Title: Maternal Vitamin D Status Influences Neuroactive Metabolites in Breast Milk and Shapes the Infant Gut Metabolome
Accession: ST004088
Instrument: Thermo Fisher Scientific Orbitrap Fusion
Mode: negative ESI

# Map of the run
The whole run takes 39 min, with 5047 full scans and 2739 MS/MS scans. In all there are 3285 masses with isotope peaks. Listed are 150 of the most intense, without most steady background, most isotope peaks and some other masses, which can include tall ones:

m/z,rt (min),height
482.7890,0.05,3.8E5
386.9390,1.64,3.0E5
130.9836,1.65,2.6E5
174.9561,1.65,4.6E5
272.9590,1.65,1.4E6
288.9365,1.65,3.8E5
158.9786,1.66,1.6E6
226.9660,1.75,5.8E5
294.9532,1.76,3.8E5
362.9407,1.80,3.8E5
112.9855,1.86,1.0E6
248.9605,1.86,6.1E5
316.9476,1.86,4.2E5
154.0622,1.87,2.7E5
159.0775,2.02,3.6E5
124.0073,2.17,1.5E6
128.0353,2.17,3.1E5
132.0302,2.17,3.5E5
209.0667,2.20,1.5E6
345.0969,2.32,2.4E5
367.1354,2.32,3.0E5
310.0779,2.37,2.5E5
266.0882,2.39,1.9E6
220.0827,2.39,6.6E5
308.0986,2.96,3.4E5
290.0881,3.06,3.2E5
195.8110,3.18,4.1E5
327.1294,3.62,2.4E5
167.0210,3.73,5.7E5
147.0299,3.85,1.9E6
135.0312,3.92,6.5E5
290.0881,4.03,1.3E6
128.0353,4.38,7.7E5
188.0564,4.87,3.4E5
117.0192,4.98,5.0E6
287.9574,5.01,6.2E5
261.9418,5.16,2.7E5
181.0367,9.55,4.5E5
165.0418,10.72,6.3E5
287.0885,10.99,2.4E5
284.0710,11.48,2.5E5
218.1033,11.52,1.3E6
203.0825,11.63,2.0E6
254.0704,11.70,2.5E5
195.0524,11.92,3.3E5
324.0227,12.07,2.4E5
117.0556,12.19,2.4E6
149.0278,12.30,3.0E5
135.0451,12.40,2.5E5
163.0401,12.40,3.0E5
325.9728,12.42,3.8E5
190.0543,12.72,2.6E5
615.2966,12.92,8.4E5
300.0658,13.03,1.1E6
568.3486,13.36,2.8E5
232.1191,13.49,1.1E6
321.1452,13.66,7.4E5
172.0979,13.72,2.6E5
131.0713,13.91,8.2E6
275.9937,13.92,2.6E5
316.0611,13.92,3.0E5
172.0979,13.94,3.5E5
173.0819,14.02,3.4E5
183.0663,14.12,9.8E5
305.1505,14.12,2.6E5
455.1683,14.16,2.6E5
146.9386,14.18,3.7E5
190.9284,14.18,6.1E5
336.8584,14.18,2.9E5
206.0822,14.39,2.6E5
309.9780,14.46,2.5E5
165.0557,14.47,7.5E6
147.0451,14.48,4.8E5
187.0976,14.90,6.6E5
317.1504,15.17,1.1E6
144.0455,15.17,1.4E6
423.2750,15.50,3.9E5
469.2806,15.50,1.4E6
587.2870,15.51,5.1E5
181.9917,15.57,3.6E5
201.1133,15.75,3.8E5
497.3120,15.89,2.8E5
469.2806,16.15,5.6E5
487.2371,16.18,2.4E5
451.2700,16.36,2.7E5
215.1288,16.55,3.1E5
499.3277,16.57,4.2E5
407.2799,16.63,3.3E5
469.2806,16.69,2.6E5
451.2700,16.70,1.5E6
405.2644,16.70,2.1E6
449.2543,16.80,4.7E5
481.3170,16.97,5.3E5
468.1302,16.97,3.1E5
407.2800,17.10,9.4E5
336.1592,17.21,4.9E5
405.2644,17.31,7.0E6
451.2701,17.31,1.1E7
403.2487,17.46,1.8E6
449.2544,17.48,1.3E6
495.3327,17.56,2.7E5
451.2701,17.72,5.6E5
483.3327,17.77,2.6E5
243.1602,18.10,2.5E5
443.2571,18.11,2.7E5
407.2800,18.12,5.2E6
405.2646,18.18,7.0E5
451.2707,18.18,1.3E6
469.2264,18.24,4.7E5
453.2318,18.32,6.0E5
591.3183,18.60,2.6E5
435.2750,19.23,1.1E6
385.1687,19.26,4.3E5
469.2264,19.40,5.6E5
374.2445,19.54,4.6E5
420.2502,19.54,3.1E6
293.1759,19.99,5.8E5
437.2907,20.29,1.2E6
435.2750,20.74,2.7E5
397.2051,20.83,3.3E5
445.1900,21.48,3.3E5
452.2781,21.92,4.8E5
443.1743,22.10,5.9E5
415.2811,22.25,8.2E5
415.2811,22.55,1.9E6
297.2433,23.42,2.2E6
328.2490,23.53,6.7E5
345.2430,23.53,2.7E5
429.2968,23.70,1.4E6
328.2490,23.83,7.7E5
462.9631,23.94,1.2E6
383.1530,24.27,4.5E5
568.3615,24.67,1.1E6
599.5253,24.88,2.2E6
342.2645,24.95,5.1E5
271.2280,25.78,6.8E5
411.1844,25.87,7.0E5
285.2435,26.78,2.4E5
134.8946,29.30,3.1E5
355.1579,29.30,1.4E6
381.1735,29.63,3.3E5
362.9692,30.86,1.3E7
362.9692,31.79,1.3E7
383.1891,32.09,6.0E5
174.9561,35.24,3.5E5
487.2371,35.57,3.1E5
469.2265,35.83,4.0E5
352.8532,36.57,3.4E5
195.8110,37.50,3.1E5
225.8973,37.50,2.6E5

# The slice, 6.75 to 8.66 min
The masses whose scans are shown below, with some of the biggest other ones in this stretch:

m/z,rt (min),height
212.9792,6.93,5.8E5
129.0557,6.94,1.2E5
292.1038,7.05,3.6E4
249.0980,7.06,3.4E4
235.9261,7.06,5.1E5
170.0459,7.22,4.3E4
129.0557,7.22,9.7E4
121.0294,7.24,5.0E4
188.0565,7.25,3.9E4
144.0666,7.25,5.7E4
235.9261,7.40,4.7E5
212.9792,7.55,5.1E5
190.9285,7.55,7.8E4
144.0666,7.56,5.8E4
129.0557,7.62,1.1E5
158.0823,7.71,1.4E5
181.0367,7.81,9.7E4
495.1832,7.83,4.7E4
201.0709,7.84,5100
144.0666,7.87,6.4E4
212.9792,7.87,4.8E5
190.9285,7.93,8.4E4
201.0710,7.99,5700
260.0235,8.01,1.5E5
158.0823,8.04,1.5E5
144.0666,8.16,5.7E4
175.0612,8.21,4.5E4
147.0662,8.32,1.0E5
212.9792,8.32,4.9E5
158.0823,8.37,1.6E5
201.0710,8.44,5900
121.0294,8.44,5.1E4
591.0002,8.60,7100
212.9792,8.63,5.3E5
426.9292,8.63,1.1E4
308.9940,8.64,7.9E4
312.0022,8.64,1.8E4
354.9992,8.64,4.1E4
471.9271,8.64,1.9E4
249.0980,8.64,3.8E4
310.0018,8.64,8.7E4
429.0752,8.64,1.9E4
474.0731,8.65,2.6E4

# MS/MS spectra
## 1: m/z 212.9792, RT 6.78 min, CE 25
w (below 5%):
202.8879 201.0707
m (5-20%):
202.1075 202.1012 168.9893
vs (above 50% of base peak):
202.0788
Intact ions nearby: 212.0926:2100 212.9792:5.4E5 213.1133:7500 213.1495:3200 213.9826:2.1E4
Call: Composition C4F7O2-; not identified further. Some main peaks are unassigned, so the spectrum may be mixed.

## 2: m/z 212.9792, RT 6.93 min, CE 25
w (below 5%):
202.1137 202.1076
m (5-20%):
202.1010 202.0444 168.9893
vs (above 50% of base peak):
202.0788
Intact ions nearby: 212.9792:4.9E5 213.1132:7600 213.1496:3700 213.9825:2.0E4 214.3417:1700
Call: Composition C4F7O2-; not identified further. Some main peaks are unassigned, so the spectrum may be mixed.

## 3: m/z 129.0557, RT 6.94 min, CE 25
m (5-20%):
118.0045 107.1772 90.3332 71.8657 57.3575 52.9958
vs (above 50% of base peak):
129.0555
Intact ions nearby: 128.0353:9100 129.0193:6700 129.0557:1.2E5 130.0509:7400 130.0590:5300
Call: Composition C6H9O3-; not identified further. A better scan would help confirm this. Some main peaks are unassigned, so the spectrum may be mixed.

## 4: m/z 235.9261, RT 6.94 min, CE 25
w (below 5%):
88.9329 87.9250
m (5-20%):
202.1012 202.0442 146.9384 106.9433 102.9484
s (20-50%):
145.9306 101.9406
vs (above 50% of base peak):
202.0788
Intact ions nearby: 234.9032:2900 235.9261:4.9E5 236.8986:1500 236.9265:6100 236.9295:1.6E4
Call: Likely inorganic or metal-containing ion.

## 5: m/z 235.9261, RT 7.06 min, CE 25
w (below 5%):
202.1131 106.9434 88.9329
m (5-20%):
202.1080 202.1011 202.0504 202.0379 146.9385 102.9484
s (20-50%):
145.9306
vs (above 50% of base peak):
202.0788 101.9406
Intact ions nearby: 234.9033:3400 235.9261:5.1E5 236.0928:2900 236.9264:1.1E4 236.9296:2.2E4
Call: Likely inorganic or metal-containing ion.

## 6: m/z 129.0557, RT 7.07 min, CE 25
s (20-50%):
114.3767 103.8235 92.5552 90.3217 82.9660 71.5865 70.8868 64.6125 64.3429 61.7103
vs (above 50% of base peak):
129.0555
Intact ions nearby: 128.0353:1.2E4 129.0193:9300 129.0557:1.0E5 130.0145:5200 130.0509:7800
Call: Composition C6H9O3-; not identified further. A better scan would help confirm this. Some main peaks are unassigned, so the spectrum may be mixed.

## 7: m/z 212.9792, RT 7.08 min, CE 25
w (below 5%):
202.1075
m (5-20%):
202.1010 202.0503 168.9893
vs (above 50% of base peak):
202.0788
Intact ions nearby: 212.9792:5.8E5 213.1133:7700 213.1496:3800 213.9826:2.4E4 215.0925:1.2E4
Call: Composition C4F7O2-; not identified further. Some main peaks are unassigned, so the spectrum may be mixed.

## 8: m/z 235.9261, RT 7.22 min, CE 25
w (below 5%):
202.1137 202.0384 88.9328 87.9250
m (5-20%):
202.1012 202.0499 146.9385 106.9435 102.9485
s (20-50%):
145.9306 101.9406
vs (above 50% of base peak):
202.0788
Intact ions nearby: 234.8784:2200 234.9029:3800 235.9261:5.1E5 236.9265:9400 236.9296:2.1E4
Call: Likely inorganic or metal-containing ion.

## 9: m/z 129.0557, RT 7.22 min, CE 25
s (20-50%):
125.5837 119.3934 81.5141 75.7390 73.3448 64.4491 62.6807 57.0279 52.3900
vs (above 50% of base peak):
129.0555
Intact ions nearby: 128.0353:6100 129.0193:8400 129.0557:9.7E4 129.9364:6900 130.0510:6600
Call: Composition C6H9O3-; not identified further. A better scan would help confirm this. Some main peaks are unassigned, so the spectrum may be mixed.

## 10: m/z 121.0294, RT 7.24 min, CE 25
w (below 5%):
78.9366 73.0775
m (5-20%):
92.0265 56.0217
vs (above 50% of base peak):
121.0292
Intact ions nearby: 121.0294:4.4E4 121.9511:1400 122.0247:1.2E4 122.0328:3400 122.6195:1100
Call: Ion C7H5O2-, likely [M-H]- of C7H6O2; structure open.

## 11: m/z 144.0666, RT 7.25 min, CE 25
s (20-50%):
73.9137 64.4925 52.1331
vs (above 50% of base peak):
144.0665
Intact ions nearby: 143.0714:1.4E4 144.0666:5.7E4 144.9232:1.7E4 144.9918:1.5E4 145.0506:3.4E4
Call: Composition C6H10NO3-; not identified further. A better scan would help confirm this.

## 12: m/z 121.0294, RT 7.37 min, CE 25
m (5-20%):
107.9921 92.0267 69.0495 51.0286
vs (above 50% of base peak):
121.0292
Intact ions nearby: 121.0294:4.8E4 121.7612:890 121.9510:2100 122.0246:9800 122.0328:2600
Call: Ion C7H5O2-, likely [M-H]- of C7H6O2; structure open.

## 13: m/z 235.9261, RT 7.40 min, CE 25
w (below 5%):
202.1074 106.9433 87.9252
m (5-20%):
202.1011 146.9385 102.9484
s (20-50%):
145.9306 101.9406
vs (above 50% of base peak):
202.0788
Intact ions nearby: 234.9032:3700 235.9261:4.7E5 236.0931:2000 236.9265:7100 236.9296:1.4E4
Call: Likely inorganic or metal-containing ion.

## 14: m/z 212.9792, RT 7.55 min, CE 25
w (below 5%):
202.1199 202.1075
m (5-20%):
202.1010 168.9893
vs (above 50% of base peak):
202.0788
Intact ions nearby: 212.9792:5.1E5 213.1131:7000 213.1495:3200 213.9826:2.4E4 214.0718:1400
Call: Composition C4F7O2-; not identified further. Some main peaks are unassigned, so the spectrum may be mixed.

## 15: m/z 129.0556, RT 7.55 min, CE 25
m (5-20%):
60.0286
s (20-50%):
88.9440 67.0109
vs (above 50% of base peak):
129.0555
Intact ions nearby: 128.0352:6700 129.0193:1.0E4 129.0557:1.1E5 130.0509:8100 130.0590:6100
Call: Composition C6H9O3-; not identified further.

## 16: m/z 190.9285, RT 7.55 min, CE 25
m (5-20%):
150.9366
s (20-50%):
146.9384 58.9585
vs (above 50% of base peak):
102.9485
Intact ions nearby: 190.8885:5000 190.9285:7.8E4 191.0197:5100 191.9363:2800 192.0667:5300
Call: Likely inorganic or metal-containing ion.

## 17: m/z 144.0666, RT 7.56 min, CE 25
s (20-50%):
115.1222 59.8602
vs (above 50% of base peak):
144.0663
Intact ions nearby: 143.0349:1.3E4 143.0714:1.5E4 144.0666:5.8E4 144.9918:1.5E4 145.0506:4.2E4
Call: Ion formula probably C6H10NO3-. A better scan would help confirm this.

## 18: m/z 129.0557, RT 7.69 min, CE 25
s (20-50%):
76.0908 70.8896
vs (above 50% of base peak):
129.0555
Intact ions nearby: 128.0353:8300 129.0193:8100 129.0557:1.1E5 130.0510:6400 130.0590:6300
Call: Composition C6H9O3-; not identified further. A better scan would help confirm this.

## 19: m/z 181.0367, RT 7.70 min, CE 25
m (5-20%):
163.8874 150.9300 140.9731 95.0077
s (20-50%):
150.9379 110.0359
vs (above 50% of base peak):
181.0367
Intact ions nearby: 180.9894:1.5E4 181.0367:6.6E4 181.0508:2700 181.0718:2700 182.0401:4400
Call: Ion C6H5N4O3-, likely [M-H]- of C6H6N4O3; structure open.

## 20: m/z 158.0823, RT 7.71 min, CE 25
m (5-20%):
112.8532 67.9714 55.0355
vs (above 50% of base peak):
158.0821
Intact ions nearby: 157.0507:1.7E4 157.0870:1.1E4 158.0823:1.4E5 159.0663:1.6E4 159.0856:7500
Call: Ion formula probably C7H12NO3-.

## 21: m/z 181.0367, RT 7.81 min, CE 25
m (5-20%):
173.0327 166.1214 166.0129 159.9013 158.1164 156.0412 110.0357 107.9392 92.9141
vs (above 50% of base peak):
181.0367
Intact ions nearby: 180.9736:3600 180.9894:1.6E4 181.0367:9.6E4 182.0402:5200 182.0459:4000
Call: Ion C6H5N4O3-, likely [M-H]- of C6H6N4O3; structure open.

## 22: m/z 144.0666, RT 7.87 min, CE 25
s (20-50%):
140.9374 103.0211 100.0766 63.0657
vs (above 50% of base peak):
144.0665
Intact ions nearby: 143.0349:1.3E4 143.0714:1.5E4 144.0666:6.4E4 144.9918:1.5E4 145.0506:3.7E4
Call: Ion C6H10NO3-, likely [M-H]- of C6H11NO3; structure open.

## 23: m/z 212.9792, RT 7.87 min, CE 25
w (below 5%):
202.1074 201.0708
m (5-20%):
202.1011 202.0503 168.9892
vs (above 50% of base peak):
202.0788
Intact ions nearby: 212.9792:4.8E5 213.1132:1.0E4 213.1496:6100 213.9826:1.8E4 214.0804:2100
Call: Composition C4F7O2-; not identified further. Some main peaks are unassigned, so the spectrum may be mixed.

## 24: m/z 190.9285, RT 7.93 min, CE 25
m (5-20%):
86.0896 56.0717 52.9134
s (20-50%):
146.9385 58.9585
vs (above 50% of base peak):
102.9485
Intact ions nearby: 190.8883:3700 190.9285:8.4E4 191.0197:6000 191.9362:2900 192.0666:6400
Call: Likely inorganic or metal-containing ion.

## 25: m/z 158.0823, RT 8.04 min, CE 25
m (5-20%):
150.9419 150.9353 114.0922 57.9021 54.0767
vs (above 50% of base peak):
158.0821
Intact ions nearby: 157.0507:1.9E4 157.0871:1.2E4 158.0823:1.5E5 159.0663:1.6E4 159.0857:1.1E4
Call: Ion C7H12NO3-, likely [M-H]- of C7H13NO3; structure open.

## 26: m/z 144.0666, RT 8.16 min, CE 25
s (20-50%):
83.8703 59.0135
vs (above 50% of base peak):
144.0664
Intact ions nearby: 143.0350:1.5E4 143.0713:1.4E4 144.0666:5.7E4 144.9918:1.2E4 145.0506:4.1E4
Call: Ion C6H10NO3-, likely [M-H]- of C6H11NO3; structure open. A better scan would help confirm this.
Candidates for C6H11NO3 [M-H]-, with the chance of each:
  4-acetamidobutanoate, CC(=O)NCCCC(=O)O 0.17
  Allysine, NC(CCCC=O)C(=O)O 0.03
  4-hydroxy-5-propan-2-yl-1,3-oxazolidin-2-one, CC(C)C1OC(=O)NC1O 0.03
  something else 0.77
Annotated peaks:
  144.0664: C6H10NO3- precursor
  59.0135: C2H3O2- loss of C4H7NO

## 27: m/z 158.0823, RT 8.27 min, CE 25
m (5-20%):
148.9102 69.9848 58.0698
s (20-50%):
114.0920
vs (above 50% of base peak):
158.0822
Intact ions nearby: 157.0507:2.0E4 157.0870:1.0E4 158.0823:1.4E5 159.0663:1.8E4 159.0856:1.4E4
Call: Ion C7H12NO3-, likely [M-H]- of C7H13NO3; structure open.

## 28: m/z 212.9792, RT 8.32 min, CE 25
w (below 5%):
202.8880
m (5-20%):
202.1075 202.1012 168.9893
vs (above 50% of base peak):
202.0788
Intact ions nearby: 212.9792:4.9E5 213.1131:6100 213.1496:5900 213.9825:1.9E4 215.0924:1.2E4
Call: Composition C4F7O2-; not identified further. Some main peaks are unassigned, so the spectrum may be mixed.

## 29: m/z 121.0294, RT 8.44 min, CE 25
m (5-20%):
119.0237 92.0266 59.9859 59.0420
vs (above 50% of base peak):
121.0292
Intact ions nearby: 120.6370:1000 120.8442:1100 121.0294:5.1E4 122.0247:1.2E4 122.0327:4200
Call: Ion C7H5O2-, likely [M-H]- of C7H6O2; structure open.

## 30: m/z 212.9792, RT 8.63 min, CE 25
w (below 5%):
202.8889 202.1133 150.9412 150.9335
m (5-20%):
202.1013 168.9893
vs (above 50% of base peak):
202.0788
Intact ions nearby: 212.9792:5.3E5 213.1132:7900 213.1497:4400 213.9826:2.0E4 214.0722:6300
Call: Composition C4F7O2-; not identified further. Some main peaks are unassigned, so the spectrum may be mixed.

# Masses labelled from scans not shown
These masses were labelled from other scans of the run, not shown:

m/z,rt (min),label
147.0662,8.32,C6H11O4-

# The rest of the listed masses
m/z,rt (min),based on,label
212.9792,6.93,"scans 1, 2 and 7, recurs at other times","probably C4F7O2- (the spectrum may be mixed) (perhaps background, or a peak's tail)"
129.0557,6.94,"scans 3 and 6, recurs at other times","probably C6H9O3- (the spectrum may be mixed) (perhaps background, or a peak's tail)"
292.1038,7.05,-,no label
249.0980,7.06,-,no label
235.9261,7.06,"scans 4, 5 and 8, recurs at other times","probably an inorganic or metal-containing ion (perhaps background, or a peak's tail)"
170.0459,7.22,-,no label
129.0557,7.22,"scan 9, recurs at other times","probably C6H9O3- (the spectrum may be mixed) (perhaps background, or a peak's tail)"
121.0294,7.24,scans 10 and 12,probably C7H6O2 [M-H]-
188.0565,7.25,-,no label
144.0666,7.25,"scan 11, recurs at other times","probably C6H10NO3- (perhaps background, or a peak's tail)"
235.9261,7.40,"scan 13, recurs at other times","probably an inorganic or metal-containing ion (perhaps background, or a peak's tail)"
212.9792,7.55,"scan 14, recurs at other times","probably C4F7O2- (the spectrum may be mixed) (perhaps background, or a peak's tail)"
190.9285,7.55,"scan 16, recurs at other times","probably an inorganic or metal-containing ion (perhaps background, or a peak's tail)"
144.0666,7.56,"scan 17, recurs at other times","tentatively C6H10NO3- (perhaps background, or a peak's tail)"
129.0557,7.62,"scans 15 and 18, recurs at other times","probably C6H9O3- (perhaps background, or a peak's tail)"
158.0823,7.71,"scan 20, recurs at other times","tentatively C7H12NO3- (perhaps background, or a peak's tail)"
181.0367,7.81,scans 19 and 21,probably C6H6N4O3 [M-H]-
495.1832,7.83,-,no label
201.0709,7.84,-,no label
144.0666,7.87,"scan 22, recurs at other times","probably C6H11NO3 [M-H]- (perhaps background, or a peak's tail)"
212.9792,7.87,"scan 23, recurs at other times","probably C4F7O2- (the spectrum may be mixed) (perhaps background, or a peak's tail)"
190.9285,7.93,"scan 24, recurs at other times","probably an inorganic or metal-containing ion (perhaps background, or a peak's tail)"
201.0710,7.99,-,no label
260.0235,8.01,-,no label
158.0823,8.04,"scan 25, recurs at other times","probably C7H13NO3 [M-H]- (perhaps background, or a peak's tail)"
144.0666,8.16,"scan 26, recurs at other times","probably C6H11NO3 [M-H]- (perhaps background, or a peak's tail)"
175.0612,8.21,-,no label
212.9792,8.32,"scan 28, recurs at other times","probably C4F7O2- (the spectrum may be mixed) (perhaps background, or a peak's tail)"
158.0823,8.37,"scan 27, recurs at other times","probably C7H13NO3 [M-H]- (perhaps background, or a peak's tail)"
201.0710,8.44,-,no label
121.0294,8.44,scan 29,probably C7H6O2 [M-H]-
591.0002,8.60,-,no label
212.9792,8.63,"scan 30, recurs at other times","probably C4F7O2- (the spectrum may be mixed) (perhaps background, or a peak's tail)"
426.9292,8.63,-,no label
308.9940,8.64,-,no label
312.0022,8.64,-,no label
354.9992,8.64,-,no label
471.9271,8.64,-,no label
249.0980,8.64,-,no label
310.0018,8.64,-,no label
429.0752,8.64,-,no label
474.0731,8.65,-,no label